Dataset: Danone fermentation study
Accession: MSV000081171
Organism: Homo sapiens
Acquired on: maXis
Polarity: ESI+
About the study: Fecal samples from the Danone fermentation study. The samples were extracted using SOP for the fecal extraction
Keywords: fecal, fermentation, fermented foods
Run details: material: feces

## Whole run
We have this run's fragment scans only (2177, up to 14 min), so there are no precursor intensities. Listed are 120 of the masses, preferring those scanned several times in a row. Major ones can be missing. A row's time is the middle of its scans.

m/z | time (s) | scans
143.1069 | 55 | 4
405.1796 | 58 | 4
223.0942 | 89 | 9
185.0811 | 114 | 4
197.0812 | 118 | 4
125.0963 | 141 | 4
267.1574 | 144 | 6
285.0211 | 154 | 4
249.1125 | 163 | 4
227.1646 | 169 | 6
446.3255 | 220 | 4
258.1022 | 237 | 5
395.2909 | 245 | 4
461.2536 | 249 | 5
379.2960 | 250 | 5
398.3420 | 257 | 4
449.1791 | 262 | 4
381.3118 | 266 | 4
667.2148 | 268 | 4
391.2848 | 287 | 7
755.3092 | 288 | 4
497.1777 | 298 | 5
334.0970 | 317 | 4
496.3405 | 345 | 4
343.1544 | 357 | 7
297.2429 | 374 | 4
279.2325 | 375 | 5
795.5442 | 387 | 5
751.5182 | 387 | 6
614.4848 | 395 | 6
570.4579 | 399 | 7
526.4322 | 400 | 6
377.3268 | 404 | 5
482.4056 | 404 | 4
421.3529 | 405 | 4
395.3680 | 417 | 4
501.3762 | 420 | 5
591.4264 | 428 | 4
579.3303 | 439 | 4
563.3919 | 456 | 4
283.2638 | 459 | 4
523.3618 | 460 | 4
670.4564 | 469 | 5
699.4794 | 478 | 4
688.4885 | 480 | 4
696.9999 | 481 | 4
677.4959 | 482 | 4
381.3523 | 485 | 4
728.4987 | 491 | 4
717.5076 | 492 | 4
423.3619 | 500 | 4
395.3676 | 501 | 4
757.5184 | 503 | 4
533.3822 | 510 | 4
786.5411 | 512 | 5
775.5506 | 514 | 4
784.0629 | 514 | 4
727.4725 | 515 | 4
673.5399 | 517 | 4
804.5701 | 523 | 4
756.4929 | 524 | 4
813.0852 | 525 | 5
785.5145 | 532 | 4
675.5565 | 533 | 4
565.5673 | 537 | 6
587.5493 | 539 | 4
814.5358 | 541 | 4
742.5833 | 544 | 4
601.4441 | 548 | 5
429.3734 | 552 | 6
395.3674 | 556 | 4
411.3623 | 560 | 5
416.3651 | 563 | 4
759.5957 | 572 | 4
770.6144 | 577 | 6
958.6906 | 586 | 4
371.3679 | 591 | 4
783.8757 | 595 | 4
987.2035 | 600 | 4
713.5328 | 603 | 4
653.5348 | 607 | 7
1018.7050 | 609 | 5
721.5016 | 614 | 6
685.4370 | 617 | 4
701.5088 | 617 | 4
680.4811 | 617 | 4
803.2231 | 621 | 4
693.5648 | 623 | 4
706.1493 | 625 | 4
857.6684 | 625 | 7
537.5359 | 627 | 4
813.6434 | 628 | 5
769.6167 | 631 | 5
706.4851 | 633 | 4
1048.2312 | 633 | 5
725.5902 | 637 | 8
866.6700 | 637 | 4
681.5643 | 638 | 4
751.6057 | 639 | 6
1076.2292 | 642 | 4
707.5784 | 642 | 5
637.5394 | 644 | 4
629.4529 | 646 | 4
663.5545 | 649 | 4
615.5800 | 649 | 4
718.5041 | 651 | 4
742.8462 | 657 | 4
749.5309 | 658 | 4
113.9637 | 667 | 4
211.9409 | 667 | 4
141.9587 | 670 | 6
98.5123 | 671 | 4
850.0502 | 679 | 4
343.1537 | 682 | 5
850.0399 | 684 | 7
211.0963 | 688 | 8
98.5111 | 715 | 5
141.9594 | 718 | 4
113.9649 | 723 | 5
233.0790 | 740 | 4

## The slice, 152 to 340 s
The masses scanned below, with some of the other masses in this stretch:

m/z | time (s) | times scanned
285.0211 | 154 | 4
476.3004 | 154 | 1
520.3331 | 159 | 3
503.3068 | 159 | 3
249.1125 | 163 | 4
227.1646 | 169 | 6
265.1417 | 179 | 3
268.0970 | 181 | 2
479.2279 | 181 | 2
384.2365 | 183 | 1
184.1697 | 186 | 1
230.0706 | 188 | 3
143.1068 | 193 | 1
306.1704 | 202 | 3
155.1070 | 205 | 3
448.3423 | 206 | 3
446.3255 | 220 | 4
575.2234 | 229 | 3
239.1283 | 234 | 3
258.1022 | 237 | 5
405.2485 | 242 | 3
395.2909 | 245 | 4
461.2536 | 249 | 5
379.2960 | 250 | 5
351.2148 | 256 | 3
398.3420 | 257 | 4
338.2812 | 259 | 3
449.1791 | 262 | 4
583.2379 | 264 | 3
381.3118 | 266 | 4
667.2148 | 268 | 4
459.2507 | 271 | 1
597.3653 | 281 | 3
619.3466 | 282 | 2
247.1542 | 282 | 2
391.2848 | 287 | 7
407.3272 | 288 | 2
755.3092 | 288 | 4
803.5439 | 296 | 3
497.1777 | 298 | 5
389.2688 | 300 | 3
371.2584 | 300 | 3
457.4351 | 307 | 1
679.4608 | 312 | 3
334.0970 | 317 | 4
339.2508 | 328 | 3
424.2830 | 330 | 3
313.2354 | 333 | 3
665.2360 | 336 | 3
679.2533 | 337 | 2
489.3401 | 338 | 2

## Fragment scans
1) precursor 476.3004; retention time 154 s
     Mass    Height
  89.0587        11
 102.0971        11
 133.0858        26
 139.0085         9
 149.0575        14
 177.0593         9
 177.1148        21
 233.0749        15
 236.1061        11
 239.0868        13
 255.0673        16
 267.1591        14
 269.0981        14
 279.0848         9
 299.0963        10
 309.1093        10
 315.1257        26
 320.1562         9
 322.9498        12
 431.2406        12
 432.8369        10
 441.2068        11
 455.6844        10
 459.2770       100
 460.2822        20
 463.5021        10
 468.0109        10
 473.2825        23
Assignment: Tentative composition C27H42NO6+.

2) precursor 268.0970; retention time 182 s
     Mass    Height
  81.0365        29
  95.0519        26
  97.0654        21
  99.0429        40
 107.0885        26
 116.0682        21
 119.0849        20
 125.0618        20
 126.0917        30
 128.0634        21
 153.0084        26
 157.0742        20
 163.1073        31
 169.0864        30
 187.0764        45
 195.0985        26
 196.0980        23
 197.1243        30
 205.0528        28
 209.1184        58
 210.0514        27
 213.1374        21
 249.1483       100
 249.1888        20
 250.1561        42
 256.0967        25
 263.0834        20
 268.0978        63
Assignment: Tentative composition C16H14NO3+. A better scan would help confirm this.

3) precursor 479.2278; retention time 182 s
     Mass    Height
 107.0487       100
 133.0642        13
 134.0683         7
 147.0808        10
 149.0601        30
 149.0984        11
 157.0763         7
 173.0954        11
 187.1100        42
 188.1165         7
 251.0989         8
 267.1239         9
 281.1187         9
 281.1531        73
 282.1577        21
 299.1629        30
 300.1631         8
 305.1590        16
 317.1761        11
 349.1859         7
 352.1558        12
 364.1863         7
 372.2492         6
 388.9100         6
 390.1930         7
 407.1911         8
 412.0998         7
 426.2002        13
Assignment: Likely formula C25H34O9 ([M+H]+, ion C25H35O9+). A better scan would help confirm this.
Structure candidates for C25H34O9 [M+H]+, most likely first: OCC1OC(OC(CCc2ccc(O)cc2)CC(O)CCc2ccc(O)cc2)C(O)C(O)C1O 0.20 | OCC1OC(OC(CCCCc2ccc(O)c(O)c2)CCc2ccc(O)cc2)C(O)C(O)C1O 0.12 | OCC1OC(OC(CCCCc2ccc(O)cc2)CCc2ccc(O)c(O)c2)C(O)C(O)C1O 0.06 | OCC1OC(OC(CCc2ccc(O)cc2)C(O)CCCc2ccc(O)cc2)C(O)C(O)C1O 0.03 | none of these 0.59
Annotated peaks: 107.0487: C7H7O+ | 133.0642: C9H9O+ | 147.0808: C10H11O+ | 149.0601: C9H9O2+ | 267.1239: C14H19O5+ | 281.1531: C19H21O2+ | 305.1590: C14H25O7+ | 317.1761: C19H25O4+ | 349.1859: C16H29O8+

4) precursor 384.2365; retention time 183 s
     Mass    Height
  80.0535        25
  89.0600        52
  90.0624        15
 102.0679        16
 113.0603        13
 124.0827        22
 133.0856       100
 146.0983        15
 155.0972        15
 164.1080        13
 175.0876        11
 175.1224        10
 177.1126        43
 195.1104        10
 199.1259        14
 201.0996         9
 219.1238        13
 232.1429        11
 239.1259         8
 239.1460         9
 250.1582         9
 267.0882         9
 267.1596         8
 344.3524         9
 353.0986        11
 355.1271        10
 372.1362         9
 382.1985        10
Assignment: Tentative composition C20H34NO6+. A better scan would help confirm this.
Annotated peaks: 89.0600: C4H9O2+ | 113.0603: C6H9O2+ | 133.0856: C6H13O3+ | 164.1080: C10H14NO+ | 177.1126: C8H17O4+ | 219.1238: C10H19O5+ | 267.1596: C15H23O4+

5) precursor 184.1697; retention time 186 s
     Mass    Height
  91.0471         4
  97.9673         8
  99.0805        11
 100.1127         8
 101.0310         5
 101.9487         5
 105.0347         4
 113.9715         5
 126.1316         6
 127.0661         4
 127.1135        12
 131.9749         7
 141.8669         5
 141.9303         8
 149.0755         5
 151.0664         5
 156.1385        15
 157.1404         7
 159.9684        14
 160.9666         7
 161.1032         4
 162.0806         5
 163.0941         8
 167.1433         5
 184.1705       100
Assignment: Likely formula C11H21NO ([M+H]+, ion C11H22NO+).

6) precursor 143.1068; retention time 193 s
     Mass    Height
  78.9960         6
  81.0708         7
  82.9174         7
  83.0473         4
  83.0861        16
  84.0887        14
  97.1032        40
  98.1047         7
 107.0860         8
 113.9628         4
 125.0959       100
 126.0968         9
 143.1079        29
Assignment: Likely formula C8H14O2 ([M+H]+, ion C8H15O2+). A better scan would help confirm this.
Annotated peaks: 81.0708: C6H9+ | 83.0861: C6H11+ | 107.0860: C8H11+ | 125.0959: C8H13O+ | 143.1079: C8H15O2+ precursor

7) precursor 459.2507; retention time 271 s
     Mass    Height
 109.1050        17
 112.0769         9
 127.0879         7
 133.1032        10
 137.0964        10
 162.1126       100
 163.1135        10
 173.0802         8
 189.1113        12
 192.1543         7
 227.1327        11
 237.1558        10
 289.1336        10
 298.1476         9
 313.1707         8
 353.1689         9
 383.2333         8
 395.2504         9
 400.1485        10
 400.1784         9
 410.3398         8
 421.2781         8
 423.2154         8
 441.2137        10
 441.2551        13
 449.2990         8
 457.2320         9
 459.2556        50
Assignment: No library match. No formula scored well. Low-mass fragments fit 162.1126 C7H16NO3+, 137.0964 C9H13O+.

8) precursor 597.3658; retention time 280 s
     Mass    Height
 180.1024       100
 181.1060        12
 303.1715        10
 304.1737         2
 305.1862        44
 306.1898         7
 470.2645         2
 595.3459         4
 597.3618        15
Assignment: [M+H]+ of C33H48N4O6, probably Stercobilinogen, CCC1C(=O)NC(Cc2[nH]c(Cc3[nH]c(CC4NC(=O)C(C)C4CC)c(C)c3CCC(=O)O)c(CCC(=O)O)c2C)C1C. Likely class: Tetrapyrroles and derivatives.
Structure candidates for C33H48N4O6 [M+H]+, most likely first: Stercobilinogen, CCC1C(=O)NC(Cc2[nH]c(Cc3[nH]c(CC4NC(=O)C(C)C4CC)c(C)c3CCC(=O)O)c(CCC(=O)O)c2C)C1C 0.72 | none of these 0.28
Annotated peaks: 180.1024: C10H14NO2+ | 303.1715: C17H23N2O3+ | 305.1862: C17H25N2O3+ | 597.3618: C33H49N4O6+ precursor

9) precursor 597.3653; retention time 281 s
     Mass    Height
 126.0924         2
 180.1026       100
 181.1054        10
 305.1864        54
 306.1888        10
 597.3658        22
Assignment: [M+H]+ of C33H48N4O6, probably Stercobilinogen, CCC1C(=O)NC(Cc2[nH]c(Cc3[nH]c(CC4NC(=O)C(C)C4CC)c(C)c3CCC(=O)O)c(CCC(=O)O)c2C)C1C. Likely class: Tetrapyrroles and derivatives.
Structure candidates for C33H48N4O6 [M+H]+, most likely first: Stercobilinogen, CCC1C(=O)NC(Cc2[nH]c(Cc3[nH]c(CC4NC(=O)C(C)C4CC)c(C)c3CCC(=O)O)c(CCC(=O)O)c2C)C1C 0.72 | none of these 0.28
Annotated peaks: 180.1026: C10H14NO2+ | 305.1864: C17H25N2O3+ | 597.3658: C33H49N4O6+ precursor

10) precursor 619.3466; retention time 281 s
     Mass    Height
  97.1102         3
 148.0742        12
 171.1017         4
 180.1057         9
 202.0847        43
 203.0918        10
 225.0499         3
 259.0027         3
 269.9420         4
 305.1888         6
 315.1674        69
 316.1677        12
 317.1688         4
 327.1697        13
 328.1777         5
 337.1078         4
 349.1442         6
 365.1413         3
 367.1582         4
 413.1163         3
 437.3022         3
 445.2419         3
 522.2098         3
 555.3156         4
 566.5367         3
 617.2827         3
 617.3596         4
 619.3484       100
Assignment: Appears at about the same time as scan 8, and the two masses fit one molecule, C33H48N4O6, as [M+H]+ there and [M+Na]+ here. [M+Na]+ of C33H48N4O6, probably Stercobilinogen, CCC1C(=O)NC(Cc2[nH]c(Cc3[nH]c(CC4NC(=O)C(C)C4CC)c(C)c3CCC(=O)O)c(CCC(=O)O)c2C)C1C.
Structure candidates for C33H48N4O6 [M+Na]+, most likely first: Stercobilinogen, CCC1C(=O)NC(Cc2[nH]c(Cc3[nH]c(CC4NC(=O)C(C)C4CC)c(C)c3CCC(=O)O)c(CCC(=O)O)c2C)C1C 0.72 | none of these 0.28
Annotated peaks: 148.0742: C7H11NNaO+ | 171.1017: C9H15O3+ | 202.0847: C10H13NNaO2+ | 203.0918: C9H15O5+ | 305.1888: C20H26NaO+ | 316.1677: C20H23NNaO+ | 349.1442: C22H21O4+ | 367.1582: C14H24N4NaO6+ | 445.2419: C21H34N4NaO5+ | 555.3156: C28H44N4NaO6+ | 619.3484: C33H48N4NaO6+ precursor

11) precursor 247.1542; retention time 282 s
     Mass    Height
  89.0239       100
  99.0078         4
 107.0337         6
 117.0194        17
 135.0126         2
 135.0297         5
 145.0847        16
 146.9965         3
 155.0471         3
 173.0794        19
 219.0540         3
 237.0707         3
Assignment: Likely formula C12H22O5 ([M+H]+, ion C12H23O5+). A better scan would help confirm this.
Structure candidates for C12H22O5 [M+H]+, most likely first: dibutyl (s)-malate, CCCCOC(=O)CC(O)C(=O)OCCCC 0.17 | butyl 2-(2-butoxy-2-oxoethoxy)acetate, CCCCOC(=O)COCC(=O)OCCCC 0.05 | none of these 0.78
Annotated peaks: 89.0239: C3H5O3+ | 107.0337: C3H7O4+ | 117.0194: C4H5O4+ | 135.0297: C4H7O5+

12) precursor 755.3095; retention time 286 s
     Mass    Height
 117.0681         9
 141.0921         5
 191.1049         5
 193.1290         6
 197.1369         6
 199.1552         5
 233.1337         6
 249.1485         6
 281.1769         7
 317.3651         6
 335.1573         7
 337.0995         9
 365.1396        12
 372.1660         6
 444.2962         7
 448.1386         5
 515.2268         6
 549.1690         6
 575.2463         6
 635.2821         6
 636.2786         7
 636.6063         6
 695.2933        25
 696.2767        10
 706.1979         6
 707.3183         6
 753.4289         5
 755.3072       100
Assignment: Tentative composition C34H52NaO17+. A better scan would help confirm this.

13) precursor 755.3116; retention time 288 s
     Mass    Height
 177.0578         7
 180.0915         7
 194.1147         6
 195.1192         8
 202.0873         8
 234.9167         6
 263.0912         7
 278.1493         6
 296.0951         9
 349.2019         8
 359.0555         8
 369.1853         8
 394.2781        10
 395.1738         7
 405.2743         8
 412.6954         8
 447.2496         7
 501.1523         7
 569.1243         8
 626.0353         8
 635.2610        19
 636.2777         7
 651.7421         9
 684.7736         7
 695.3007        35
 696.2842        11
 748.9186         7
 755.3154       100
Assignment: Tentative composition C34H52NaO17+. A better scan would help confirm this.

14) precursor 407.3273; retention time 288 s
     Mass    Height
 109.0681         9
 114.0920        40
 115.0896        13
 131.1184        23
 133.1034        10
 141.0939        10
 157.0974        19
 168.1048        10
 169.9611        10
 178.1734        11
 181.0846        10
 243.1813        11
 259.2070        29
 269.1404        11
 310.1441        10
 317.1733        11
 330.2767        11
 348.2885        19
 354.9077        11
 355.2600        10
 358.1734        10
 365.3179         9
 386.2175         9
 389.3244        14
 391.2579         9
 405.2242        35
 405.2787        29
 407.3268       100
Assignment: Tentative composition C24H43N2O3+.

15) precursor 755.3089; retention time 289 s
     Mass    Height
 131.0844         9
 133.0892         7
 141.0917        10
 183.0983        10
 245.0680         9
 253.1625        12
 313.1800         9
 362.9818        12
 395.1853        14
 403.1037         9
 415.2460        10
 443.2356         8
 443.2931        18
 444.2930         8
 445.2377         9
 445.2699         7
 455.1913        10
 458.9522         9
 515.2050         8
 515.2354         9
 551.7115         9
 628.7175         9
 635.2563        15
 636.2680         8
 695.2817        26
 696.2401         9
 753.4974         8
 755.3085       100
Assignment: Tentative composition C34H52NaO17+. A better scan would help confirm this.

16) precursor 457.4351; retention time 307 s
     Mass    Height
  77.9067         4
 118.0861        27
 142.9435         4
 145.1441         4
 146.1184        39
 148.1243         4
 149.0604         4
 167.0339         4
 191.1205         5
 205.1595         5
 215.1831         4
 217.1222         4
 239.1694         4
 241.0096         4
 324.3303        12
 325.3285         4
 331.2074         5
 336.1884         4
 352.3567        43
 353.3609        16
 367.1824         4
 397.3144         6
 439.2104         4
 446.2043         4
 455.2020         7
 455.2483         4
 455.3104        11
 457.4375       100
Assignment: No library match. No formula scored well. Low-mass fragments fit 146.1184 C7H16NO2+, 118.0861 C5H12NO2+.

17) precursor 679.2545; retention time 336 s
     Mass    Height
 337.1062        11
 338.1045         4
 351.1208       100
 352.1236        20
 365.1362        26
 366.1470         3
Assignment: Tentative composition C38H40NaO10+.
Annotated peaks: 337.1062: C18H18NaO5+ | 351.1208: C19H20NaO5+ | 365.1362: C20H22NaO5+

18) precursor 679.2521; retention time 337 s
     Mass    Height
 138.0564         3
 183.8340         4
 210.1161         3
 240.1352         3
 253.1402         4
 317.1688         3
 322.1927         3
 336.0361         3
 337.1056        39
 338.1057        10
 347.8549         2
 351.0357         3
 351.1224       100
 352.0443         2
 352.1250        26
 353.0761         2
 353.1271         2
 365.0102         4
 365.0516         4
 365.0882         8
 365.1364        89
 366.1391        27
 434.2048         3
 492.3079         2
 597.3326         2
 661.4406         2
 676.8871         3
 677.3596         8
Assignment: Tentative composition C38H40NaO10+.
Annotated peaks: 337.1056: C18H18NaO5+ | 365.0882: C17H17O9+ | 365.1364: C20H22NaO5+

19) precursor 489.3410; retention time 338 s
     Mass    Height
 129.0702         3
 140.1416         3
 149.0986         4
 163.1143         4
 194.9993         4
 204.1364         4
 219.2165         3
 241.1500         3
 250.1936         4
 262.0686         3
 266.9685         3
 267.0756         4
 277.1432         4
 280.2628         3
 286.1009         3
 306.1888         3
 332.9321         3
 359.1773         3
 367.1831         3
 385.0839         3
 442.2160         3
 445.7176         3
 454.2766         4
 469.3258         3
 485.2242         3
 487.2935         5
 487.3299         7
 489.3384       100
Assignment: Tentative composition C24H50NaO8+. This ion alone may not settle the call.

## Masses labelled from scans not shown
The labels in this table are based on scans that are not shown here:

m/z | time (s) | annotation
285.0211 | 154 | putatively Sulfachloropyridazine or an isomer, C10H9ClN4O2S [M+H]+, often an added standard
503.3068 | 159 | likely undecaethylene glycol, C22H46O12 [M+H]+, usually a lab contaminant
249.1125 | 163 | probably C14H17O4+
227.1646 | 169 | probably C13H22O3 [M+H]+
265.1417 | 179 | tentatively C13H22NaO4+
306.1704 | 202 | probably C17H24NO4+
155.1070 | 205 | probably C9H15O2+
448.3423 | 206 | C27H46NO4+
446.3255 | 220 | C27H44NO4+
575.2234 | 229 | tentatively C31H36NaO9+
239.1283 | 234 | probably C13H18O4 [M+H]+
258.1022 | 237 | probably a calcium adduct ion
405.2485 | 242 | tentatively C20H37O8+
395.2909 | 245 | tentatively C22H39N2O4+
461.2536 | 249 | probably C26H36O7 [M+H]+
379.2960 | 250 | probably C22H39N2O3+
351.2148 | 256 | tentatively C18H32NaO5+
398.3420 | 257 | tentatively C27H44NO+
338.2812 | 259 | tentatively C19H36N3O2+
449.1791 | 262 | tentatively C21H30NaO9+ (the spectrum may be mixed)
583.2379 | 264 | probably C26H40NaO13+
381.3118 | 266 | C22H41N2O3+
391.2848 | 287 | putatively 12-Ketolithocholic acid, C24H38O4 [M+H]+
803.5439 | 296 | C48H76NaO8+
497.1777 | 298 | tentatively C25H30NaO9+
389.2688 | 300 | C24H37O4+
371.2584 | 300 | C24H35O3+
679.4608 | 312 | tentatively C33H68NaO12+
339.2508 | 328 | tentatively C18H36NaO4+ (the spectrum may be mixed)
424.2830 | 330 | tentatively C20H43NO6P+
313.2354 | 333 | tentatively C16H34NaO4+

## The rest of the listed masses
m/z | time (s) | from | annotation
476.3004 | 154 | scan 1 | tentatively C27H42NO6+
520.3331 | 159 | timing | probably [M+NH4]+ of the molecule that gives 503.3068 (likely undecaethylene glycol), usually a lab contaminant
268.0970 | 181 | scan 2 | tentatively C16H14NO3+
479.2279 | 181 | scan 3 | probably C25H34O9 [M+H]+
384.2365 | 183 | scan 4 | tentatively C20H34NO6+
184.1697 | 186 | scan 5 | probably C11H21NO [M+H]+
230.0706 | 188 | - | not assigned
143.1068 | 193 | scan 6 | probably C8H14O2 [M+H]+
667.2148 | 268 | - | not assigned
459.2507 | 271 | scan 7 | not assigned
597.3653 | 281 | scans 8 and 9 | likely Stercobilinogen, C33H48N4O6 [M+H]+
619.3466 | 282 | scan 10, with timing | probably [M+Na]+ of the molecule that gives 597.3653 (likely Stercobilinogen)
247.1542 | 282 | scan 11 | probably C12H22O5 [M+H]+
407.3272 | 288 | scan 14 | tentatively C24H43N2O3+
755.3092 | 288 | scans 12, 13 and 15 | tentatively C34H52NaO17+
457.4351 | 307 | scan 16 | not assigned
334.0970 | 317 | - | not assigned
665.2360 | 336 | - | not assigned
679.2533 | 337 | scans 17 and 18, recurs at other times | tentatively C38H40NaO10+ (perhaps background, or a peak's tail)
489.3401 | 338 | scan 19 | tentatively C24H50NaO8+

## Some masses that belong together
- At 159 s, 2 masses probably come from one molecule, likely undecaethylene glycol (C22H46O12), usually a lab contaminant: 503.3068 [M+H]+ and 520.3331 [M+NH4]+.
- At 281 s, 2 masses probably come from one molecule, likely Stercobilinogen (C33H48N4O6): 597.3653 [M+H]+ and 619.3466 [M+Na]+.